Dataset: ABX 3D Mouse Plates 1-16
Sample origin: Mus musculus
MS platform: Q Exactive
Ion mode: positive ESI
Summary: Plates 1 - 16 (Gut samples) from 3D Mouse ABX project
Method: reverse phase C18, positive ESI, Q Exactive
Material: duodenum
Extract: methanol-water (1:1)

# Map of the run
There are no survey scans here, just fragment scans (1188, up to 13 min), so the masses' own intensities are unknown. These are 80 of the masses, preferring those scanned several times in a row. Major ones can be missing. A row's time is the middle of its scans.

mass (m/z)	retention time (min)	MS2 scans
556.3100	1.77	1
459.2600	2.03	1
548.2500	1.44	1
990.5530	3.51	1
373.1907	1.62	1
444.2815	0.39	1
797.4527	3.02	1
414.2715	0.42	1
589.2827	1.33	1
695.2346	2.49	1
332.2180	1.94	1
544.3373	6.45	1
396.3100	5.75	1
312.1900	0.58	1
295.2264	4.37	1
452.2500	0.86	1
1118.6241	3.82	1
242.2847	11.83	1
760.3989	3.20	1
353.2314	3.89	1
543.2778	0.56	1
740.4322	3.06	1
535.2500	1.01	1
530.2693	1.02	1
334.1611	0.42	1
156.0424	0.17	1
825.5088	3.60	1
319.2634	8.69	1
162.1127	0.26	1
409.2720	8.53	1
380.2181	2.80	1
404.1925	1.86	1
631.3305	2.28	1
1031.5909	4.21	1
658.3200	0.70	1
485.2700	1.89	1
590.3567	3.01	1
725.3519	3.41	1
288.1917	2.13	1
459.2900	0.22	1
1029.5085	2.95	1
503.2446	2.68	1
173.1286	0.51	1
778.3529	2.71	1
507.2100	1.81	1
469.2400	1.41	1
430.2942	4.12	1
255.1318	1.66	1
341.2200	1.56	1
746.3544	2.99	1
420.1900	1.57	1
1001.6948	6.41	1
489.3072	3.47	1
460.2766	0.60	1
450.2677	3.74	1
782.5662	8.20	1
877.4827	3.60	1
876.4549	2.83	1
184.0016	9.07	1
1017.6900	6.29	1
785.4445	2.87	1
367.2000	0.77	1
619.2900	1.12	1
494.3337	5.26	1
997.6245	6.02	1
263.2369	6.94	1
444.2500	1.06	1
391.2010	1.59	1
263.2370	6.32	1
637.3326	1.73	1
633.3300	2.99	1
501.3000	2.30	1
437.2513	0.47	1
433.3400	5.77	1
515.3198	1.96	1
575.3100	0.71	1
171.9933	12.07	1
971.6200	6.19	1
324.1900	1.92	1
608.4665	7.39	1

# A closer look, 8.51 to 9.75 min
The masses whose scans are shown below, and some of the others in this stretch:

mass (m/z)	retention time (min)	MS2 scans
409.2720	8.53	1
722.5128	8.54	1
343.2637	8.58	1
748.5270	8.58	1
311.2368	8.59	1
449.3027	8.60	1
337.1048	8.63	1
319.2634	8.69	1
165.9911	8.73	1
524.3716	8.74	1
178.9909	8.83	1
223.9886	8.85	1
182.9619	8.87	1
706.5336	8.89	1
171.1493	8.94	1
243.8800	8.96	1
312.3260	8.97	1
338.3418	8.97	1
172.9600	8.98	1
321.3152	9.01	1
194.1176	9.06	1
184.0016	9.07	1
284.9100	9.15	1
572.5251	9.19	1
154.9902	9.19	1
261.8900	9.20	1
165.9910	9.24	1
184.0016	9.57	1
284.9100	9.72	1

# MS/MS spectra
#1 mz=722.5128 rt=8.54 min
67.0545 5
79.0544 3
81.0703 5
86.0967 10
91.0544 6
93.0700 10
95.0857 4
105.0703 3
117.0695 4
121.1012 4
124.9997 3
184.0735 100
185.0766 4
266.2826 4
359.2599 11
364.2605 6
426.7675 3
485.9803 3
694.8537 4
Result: Fragment formulas: 359.2599 C23H35O3+, 184.0735 C5H15NO4P+. Tentative composition C41H73NO7P+. Class: Glycerophospholipids.

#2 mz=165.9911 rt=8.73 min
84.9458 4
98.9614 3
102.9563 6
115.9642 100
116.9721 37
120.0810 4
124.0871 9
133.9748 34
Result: Likely inorganic or metal-containing ion.

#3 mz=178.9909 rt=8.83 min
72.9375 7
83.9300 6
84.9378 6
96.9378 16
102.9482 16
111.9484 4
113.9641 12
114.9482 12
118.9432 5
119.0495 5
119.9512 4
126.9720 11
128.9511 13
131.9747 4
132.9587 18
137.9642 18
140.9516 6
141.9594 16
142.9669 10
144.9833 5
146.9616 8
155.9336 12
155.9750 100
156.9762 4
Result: Likely inorganic or metal-containing ion.

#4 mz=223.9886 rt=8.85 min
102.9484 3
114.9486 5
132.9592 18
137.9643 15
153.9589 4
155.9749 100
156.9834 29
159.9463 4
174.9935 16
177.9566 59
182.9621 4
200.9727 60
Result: Likely inorganic or metal-containing ion.

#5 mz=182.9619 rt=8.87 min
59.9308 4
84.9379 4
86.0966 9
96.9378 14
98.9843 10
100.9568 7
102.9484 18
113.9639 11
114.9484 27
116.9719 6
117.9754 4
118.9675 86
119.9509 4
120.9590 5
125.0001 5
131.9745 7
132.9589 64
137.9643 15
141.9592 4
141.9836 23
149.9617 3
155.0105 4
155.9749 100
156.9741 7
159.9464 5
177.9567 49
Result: Likely inorganic or metal-containing ion.

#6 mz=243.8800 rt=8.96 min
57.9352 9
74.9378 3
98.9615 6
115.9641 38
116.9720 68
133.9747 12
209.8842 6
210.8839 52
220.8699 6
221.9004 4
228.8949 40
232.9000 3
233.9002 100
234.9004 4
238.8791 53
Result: Likely inorganic or metal-containing ion.

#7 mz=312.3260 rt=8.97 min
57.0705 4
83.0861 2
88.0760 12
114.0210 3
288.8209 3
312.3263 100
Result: Assigned ions: 88.0760 C4H10NO+, 83.0861 C6H11+, 57.0705 C4H9+. Ion C20H42NO+, likely [M+H]+ of C20H41NO; structure open.
Possible structures for C20H41NO [M+H]+ (probability):
40% 4-hexadecylmorpholine, CCCCCCCCCCCCCCCCN1CCOCC1
7% Icosanamide, CCCCCCCCCCCCCCCCCCCC(N)=O
3% 4-(8-methylpentadecan-8-yl)morpholine, CCCCCCCC(C)(CCCCCCC)N1CCOCC1
50% other

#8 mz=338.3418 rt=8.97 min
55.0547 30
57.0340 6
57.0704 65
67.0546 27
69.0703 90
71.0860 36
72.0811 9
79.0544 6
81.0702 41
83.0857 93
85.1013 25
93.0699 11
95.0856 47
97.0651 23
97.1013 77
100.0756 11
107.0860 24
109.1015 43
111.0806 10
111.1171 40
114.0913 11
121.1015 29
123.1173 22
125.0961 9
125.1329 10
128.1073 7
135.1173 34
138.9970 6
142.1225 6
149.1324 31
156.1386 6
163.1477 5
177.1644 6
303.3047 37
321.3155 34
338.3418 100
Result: Losses from the precursor: NH3 to 321.3155, H2O + NH3 to 303.3047. Fragments: 109.1015 C8H13+, 97.1013 C7H13+, 95.0856 C7H11+, 83.0857 C6H11+, 69.0703 C5H9+, 57.0704 C4H9+. Ion C22H44NO+, likely [M+H]+ of C22H43NO; structure open. Class: Fatty Acyls.

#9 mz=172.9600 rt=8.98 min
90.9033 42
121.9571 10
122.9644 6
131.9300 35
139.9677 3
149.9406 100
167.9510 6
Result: Likely inorganic or metal-containing ion.

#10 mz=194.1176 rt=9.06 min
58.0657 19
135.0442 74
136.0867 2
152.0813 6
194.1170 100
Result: Losses from the precursor: C3H9N to 135.0442. Ion C11H16NO2+, likely [M+H]+ of C11H15NO2; structure open. This scan alone may not settle the call.
Possible structures for C11H15NO2 [M+H]+ (probability):
19% 1,3-Benzodioxolylbutanamine, CCC(N)Cc1ccc2c(c1)OCO2
5% 3-[[ethyl(methyl)amino]methyl]benzoic acid, CCN(C)Cc1cccc(C(=O)O)c1
76% other

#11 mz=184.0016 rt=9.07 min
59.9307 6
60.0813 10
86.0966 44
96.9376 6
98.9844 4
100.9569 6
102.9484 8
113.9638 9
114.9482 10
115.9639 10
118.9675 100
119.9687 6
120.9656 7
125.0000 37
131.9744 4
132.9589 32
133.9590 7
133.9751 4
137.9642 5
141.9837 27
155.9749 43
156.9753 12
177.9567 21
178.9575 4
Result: Likely inorganic or metal-containing ion.

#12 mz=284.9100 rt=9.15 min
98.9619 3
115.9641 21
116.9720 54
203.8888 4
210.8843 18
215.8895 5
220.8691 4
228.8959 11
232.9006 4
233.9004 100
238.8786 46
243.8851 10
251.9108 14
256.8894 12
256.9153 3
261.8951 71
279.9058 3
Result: Likely inorganic or metal-containing ion.

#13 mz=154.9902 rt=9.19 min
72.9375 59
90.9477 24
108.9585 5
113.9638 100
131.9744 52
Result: Likely inorganic or metal-containing ion.

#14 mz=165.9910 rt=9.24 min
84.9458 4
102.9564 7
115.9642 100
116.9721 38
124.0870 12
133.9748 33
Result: Likely inorganic or metal-containing ion.

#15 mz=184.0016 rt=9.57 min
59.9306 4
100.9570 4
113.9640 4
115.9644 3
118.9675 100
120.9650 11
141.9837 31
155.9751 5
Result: Likely inorganic or metal-containing ion.

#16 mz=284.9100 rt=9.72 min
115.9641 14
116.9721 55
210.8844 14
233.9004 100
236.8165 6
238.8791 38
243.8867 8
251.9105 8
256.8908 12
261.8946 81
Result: Likely inorganic or metal-containing ion.

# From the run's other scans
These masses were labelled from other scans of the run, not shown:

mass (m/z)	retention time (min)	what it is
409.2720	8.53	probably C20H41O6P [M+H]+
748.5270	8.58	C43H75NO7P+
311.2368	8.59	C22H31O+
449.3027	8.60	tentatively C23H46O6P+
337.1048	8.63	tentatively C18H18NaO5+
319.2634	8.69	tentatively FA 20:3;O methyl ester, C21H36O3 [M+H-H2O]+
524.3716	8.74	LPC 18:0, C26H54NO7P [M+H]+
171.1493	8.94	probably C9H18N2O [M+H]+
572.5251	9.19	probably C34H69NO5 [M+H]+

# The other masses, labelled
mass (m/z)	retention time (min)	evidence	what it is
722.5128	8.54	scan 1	tentatively C41H73NO7P+
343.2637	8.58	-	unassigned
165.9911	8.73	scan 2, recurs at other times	probably an inorganic or metal-containing ion (perhaps background, or a peak's tail)
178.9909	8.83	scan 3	probably an inorganic or metal-containing ion
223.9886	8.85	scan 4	probably an inorganic or metal-containing ion
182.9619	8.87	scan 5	probably an inorganic or metal-containing ion
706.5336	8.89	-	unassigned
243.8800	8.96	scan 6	probably an inorganic or metal-containing ion
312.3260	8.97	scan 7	probably C20H41NO [M+H]+
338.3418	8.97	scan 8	probably C22H43NO [M+H]+
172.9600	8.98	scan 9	probably an inorganic or metal-containing ion
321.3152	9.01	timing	probably [M+H-NH3]+ of the molecule that gives 338.3418 (C22H43NO)
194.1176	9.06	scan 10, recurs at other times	probably C11H15NO2 [M+H]+ (perhaps background, or a peak's tail)
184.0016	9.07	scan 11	probably an inorganic or metal-containing ion
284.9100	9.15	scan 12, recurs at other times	probably an inorganic or metal-containing ion (perhaps background, or a peak's tail)
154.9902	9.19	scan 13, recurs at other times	probably an inorganic or metal-containing ion (perhaps background, or a peak's tail)
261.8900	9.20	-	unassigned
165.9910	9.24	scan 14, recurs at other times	probably an inorganic or metal-containing ion (perhaps background, or a peak's tail)
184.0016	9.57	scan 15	probably an inorganic or metal-containing ion
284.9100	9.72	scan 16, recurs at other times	probably an inorganic or metal-containing ion (perhaps background, or a peak's tail)

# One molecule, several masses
- At 8.97 min, 2 masses probably come from one molecule, C22H43NO: 338.3418 [M+H]+ and 321.3152 [M+H-NH3]+.